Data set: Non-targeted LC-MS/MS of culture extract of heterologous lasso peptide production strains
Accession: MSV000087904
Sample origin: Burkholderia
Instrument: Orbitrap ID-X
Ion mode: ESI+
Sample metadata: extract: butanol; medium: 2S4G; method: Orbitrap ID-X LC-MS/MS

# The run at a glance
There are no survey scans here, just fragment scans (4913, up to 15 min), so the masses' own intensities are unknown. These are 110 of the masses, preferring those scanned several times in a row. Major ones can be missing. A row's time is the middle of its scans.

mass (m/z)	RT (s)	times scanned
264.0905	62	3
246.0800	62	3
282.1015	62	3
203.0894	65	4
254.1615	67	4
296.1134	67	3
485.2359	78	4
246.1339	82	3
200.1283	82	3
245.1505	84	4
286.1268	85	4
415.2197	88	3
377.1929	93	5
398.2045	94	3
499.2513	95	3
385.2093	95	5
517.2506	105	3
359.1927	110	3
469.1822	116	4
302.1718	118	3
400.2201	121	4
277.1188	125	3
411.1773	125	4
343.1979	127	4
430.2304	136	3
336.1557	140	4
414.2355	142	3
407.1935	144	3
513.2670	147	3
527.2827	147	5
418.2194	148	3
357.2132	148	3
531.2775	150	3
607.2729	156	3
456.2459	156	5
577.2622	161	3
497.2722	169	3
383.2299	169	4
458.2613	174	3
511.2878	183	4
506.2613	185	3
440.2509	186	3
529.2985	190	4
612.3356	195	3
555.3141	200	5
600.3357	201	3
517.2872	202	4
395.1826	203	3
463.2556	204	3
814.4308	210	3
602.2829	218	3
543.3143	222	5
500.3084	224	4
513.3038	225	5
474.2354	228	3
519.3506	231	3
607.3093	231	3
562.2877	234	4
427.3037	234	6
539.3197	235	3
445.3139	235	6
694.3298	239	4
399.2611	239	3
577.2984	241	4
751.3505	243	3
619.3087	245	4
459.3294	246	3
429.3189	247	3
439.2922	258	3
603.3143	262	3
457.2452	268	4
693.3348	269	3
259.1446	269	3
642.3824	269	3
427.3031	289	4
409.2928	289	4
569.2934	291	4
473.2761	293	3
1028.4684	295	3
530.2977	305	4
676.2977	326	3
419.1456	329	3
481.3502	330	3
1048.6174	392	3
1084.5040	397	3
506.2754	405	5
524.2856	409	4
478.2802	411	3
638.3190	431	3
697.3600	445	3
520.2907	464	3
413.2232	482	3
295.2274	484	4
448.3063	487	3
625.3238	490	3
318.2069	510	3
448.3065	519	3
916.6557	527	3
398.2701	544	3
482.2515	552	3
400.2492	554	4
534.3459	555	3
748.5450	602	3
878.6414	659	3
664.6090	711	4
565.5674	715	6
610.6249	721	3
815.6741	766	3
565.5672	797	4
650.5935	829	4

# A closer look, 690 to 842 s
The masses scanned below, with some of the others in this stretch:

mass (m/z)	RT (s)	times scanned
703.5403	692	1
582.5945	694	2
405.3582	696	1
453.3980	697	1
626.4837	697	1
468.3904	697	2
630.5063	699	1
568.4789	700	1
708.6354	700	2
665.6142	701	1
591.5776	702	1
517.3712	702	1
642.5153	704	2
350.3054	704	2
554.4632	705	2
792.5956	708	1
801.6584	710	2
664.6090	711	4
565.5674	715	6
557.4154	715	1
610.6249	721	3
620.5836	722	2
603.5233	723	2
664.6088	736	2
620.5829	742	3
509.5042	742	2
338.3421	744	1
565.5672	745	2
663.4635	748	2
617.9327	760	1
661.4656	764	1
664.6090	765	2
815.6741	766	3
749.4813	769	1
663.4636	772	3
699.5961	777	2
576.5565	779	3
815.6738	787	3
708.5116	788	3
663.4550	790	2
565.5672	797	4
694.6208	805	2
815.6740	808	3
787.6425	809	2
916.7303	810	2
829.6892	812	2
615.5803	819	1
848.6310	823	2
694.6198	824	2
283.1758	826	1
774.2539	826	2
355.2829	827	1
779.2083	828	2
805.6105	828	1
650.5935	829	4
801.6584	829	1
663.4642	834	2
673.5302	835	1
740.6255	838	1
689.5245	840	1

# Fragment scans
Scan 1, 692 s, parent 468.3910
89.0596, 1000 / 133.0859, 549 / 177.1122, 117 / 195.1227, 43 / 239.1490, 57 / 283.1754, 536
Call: C24H54NO7+; most likely C24H50O7 as [M+NH4]+. No structure assigned. Likely class: Organooxygen compounds.
Possible structures for C24H50O7 [M+NH4]+ (probability):
- 38% Hexaethylene glycol monododecyl ether, CCCCCCCCCCCCOCCOCCOCCOCCOCCOCCO
- 5% CCCCCCCCCCC(C)OCCOCCOCCOCCOCCOCCO (in silico)
- 57% not listed
Peaks:
- m/z 283.1754 C12H27O7+ (loss of C12H27N)
- m/z 239.1490 C10H23O6+
- m/z 195.1227 C8H19O5+

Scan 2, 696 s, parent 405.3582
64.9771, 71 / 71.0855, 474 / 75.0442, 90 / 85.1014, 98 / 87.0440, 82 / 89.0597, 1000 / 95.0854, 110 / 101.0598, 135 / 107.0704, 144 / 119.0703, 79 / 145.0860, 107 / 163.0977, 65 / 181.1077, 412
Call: C23H49O5+; most likely C23H48O5 as [M+H]+. No structure assigned. Likely class: Glycerolipids.
Possible structures for C23H48O5 [M+H]+ (probability):
- 9% CCCCCCCCCCCCCCCCOCC(O)COCCOCCO (in silico)
- 3% 3-(3-hexadecoxy-2-methoxypropoxy)propane-1,2-diol, CCCCCCCCCCCCCCCCOCC(COCC(O)CO)OC
- 3% 1-octoxy-3-[2-(2-octoxyethoxy)ethoxy]propan-2-ol, CCCCCCCCOCCOCCOCC(O)COCCCCCCCC
- 85% not listed
Peaks:
- m/z 181.1077 C7H17O5+
- m/z 145.0860 C7H13O3+
- m/z 119.0703 C5H11O3+
- m/z 107.0704 C4H11O3+
- m/z 101.0598 C5H9O2+
- m/z 95.0854 C7H11+
- m/z 87.0440 C4H7O2+
- m/z 85.1014 C6H13+
- m/z 75.0442 C3H7O2+
- m/z 71.0855 C5H11+

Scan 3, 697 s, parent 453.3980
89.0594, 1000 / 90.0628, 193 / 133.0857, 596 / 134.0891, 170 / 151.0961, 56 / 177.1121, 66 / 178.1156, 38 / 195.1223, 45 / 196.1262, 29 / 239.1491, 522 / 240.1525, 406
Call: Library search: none. Formula: undetermined. Fragments with one fitting formula: 133.0857 C6H13O3+, 89.0594 C4H9O2+. Possible markers: 133.0857 (polyethylene glycol unit), 89.0594 (polyethylene glycol unit).

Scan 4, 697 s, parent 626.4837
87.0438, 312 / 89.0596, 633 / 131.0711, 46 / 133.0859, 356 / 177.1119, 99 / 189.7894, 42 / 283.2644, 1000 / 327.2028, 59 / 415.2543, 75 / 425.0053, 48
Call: C32H68NO10+; most likely C32H64O10 as [M+NH4]+. No structure assigned.
Possible structures for C32H64O10 [M+NH4]+ (probability):
- 48% CCCCCCCCCCCCCCCC(=O)OCCOCCOCCOCCOCCOCCOCCOCCO
- 52% not listed
Peaks:
- m/z 415.2543 C18H39O10+
- m/z 327.2028 C14H31O8+
- m/z 283.2644 C18H35O2+
- m/z 177.1119 C8H17O4+
- m/z 133.0859 C6H13O3+
- m/z 131.0711 C6H11O3+
- m/z 89.0596 C4H9O2+
- m/z 87.0438 C4H7O2+

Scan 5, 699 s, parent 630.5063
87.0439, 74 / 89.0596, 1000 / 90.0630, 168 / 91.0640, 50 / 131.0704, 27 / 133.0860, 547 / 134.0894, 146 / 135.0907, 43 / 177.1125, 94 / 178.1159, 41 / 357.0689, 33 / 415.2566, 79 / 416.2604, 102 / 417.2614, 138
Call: [M+NH4]+ of C32H66O10; a weak lead is CCCCCCCCCCCCCCOCCOCCOCCOCCOCCOCCOCCOCCOCCO or something close to it. The selected precursor is its M+2 isotope peak.

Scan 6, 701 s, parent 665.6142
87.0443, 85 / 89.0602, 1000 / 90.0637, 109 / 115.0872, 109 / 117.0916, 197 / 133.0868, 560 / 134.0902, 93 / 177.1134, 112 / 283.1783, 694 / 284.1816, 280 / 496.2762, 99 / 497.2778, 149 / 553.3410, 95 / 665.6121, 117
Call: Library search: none. Formula: undetermined. Fragments with one fitting formula: 117.0916 C6H13O2+, 115.0872 C5H11N2O+, 89.0602 C4H9O2+, 87.0443 C4H7O2+. Possible markers: 89.0602 (polyethylene glycol unit).

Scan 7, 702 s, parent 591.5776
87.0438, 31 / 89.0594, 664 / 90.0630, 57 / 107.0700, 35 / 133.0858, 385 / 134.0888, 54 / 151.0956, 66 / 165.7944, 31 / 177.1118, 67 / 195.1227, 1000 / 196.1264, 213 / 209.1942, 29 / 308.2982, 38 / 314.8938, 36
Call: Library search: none. Formula: undetermined. Fragments with one fitting formula: 133.0858 C6H13O3+, 89.0594 C4H9O2+. Possible markers: 133.0858 (polyethylene glycol unit), 89.0594 (polyethylene glycol unit).

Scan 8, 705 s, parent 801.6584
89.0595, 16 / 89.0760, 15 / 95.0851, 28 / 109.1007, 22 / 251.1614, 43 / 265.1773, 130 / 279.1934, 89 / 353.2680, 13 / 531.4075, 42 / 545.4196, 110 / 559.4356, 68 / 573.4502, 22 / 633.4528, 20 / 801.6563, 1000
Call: Best ion formula, uncertain: C48H90NaO7+.
Peaks:
- m/z 801.6563 precursor
- m/z 573.4502 C34H62NaO5+
- m/z 559.4356 C33H60NaO5+
- m/z 545.4196 C32H58NaO5+
- m/z 353.2680 C21H37O4+
- m/z 279.1934 C15H28NaO3+
- m/z 265.1773 C14H26NaO3+
- m/z 251.1614 C13H24NaO3+
- m/z 109.1007 C8H13+
- m/z 95.0851 C7H11+

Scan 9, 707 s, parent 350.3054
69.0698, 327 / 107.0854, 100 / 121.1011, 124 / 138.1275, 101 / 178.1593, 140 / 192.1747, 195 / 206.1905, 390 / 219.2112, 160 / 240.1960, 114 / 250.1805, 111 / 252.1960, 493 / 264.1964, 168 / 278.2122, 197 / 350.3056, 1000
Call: C22H40NO2+; most likely C22H39NO2 as [M+H]+. No structure assigned.
Peaks:
- m/z 350.3056 precursor
- m/z 278.2122 C17H28NO2+ (loss of C5H12)
- m/z 264.1964 C16H26NO2+ (loss of C6H14)
- m/z 252.1960 C15H26NO2+ (loss of C7H14)
- m/z 250.1805 C15H24NO2+ (loss of C7H16)
- m/z 240.1960 C14H26NO2+ (loss of C8H14)
- m/z 219.2112 C16H27+ (loss of C6H13NO2)
- m/z 206.1905 C14H24N+ (loss of C8H16O2)
- m/z 192.1747 C13H22N+ (loss of C9H18O2)
- m/z 178.1593 C12H20N+ (loss of C10H20O2)
- m/z 138.1275 C9H16N+
- m/z 121.1011 C9H13+
- m/z 107.0854 C8H11+
- m/z 69.0698 C5H9+

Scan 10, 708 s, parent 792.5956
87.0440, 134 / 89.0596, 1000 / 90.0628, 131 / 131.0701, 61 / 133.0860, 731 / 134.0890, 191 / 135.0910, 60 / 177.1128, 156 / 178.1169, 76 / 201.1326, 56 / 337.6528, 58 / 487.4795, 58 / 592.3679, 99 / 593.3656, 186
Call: Best ion formula, uncertain: C39H84NO14+. The selected precursor is its M+2 isotope peak.

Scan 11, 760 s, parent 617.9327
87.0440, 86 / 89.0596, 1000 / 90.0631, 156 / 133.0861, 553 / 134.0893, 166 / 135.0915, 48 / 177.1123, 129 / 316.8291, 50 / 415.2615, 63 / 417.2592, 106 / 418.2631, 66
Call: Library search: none. Formula: undetermined. Fragments with one fitting formula: 133.0861 C6H13O3+, 89.0596 C4H9O2+, 87.0440 C4H7O2+. Possible markers: 133.0861 (polyethylene glycol unit), 89.0596 (polyethylene glycol unit).

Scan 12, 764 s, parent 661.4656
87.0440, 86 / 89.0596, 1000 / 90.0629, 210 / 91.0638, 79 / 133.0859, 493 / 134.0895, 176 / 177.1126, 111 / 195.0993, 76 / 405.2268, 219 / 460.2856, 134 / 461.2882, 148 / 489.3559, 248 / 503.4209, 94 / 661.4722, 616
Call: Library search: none. Formula: undetermined. Fragments with one fitting formula: 133.0859 C6H13O3+, 89.0596 C4H9O2+, 87.0440 C4H7O2+. Possible markers: 133.0859 (polyethylene glycol unit), 89.0596 (polyethylene glycol unit).

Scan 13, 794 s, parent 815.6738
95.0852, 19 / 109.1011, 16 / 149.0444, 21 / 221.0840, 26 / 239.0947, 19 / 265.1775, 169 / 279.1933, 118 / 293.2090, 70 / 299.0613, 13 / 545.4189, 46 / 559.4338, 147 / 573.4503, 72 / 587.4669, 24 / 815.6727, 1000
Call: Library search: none. Formula: undetermined. Fragments with one fitting formula: 109.1011 C8H13+, 95.0852 C7H11+.

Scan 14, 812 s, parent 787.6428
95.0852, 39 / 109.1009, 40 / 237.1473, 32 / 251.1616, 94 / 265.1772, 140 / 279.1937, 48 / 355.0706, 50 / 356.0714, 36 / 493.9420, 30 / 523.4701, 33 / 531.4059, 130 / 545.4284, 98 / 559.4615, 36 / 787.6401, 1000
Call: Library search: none. Formula: undetermined. Fragments with one fitting formula: 109.1009 C8H13+, 95.0852 C7H11+.

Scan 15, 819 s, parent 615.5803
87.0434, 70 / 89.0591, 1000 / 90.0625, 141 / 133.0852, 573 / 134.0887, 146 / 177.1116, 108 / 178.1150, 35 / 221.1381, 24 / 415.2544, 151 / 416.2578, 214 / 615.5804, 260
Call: Ion formula C38H76N2NaO2+; adduct and structure open. This ion alone may not settle the call.

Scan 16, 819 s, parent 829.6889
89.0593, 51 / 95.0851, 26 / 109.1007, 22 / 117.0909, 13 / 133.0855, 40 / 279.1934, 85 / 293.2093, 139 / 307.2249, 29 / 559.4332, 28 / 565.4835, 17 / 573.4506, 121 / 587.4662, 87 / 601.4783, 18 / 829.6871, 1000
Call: Best ion formula, uncertain: C50H94NaO7+.
Peaks:
- m/z 829.6871 precursor
- m/z 601.4783 C36H66NaO5+
- m/z 587.4662 C35H64NaO5+
- m/z 573.4506 C34H62NaO5+
- m/z 565.4835 C35H65O5+
- m/z 559.4332 C33H60NaO5+
- m/z 307.2249 C17H32NaO3+
- m/z 293.2093 C16H30NaO3+
- m/z 279.1934 C15H28NaO3+
- m/z 117.0909 C6H13O2+
- m/z 109.1007 C8H13+
- m/z 95.0851 C7H11+

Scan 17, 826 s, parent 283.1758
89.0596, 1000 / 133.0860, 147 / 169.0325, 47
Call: Best ion formula, uncertain: C12H27O7+. Possibly formed in the source.
Peaks:
- m/z 133.0860 C6H13O3+ (loss of C6H14O4)
- m/z 89.0596 C4H9O2+ (loss of C8H18O5)

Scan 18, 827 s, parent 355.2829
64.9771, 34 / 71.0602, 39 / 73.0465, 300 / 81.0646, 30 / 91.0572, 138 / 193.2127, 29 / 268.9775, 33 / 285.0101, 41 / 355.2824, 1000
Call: Likely siloxane background ion.

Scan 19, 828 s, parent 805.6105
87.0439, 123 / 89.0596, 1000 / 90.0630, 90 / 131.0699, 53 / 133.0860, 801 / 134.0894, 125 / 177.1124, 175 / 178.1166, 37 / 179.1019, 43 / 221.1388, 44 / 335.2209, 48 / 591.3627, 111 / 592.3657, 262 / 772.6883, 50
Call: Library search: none. Formula: undetermined. Fragments with one fitting formula: 133.0860 C6H13O3+, 89.0596 C4H9O2+, 87.0439 C4H7O2+. Possible markers: 133.0860 (polyethylene glycol unit), 89.0596 (polyethylene glycol unit).

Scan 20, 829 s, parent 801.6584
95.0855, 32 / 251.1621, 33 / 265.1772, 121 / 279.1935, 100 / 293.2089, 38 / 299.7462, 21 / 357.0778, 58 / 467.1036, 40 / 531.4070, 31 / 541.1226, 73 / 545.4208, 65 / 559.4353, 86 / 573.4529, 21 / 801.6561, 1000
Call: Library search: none. Formula: undetermined. Fragments with one fitting formula: 95.0855 C7H11+.

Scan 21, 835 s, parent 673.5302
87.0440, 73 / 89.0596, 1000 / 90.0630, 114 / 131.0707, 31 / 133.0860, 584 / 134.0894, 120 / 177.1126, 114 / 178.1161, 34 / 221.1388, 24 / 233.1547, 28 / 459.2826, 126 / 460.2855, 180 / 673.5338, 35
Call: Best ion formula, uncertain: C34H74NO11+. The selected precursor is its M+1 isotope peak.

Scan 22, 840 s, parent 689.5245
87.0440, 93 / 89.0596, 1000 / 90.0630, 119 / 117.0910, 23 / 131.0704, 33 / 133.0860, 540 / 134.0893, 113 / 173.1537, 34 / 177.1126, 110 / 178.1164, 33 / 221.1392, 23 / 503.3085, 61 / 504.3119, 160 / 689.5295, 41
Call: C34H74NO12+; most likely C34H70O12 as [M+NH4]+. No structure assigned. Likely class: Organooxygen compounds. The selected precursor is its M+1 isotope peak.

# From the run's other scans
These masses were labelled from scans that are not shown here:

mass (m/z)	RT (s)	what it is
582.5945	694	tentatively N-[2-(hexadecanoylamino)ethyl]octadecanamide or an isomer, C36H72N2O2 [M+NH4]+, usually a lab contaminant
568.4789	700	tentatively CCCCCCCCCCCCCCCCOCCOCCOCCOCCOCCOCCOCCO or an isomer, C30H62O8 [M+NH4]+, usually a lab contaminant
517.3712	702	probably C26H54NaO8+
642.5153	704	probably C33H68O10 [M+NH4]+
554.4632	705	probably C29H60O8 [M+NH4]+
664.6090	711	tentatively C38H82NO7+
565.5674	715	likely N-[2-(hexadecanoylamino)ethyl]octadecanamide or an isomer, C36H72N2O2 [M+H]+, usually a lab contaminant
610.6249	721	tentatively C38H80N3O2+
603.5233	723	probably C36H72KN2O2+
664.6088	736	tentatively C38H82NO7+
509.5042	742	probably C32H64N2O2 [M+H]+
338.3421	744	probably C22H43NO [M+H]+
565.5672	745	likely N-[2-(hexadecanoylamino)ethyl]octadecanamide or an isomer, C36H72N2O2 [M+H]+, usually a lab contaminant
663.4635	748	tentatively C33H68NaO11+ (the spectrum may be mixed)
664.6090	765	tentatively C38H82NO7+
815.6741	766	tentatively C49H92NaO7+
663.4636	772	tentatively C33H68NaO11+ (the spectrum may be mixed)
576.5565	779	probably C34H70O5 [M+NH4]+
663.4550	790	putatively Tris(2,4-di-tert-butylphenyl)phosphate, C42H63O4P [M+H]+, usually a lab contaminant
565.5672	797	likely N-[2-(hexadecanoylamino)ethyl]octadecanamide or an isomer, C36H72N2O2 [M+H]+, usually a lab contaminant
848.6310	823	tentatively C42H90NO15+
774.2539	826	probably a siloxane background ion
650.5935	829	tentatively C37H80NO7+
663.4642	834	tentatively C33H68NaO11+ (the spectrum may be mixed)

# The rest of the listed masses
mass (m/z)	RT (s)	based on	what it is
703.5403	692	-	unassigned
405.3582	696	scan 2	probably C23H48O5 [M+H]+
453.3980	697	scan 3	unassigned
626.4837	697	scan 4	probably C32H64O10 [M+NH4]+
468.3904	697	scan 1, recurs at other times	probably C24H50O7 [M+NH4]+ (perhaps background, or a peak's tail)
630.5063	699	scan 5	perhaps an isotope peak of C32H70NO10+
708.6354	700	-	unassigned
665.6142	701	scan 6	unassigned
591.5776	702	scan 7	unassigned
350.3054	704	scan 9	probably C22H39NO2 [M+H]+
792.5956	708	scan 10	perhaps an isotope peak of C39H84NO14+
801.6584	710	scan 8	tentatively C48H90NaO7+
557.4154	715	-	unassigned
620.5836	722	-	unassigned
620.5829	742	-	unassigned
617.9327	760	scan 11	unassigned
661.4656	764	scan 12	unassigned
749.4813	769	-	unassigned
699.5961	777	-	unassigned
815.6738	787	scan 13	unassigned
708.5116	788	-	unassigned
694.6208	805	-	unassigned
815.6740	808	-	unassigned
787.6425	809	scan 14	unassigned
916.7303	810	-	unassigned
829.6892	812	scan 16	tentatively C50H94NaO7+
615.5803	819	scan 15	probably C38H76N2NaO2+
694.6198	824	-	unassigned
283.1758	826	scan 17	tentatively C12H27O7+
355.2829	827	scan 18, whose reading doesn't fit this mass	unassigned
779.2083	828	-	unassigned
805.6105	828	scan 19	unassigned
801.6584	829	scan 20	unassigned
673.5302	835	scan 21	perhaps an isotope peak of C34H74NO11+
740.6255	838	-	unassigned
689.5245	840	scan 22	perhaps an isotope peak of C34H74NO12+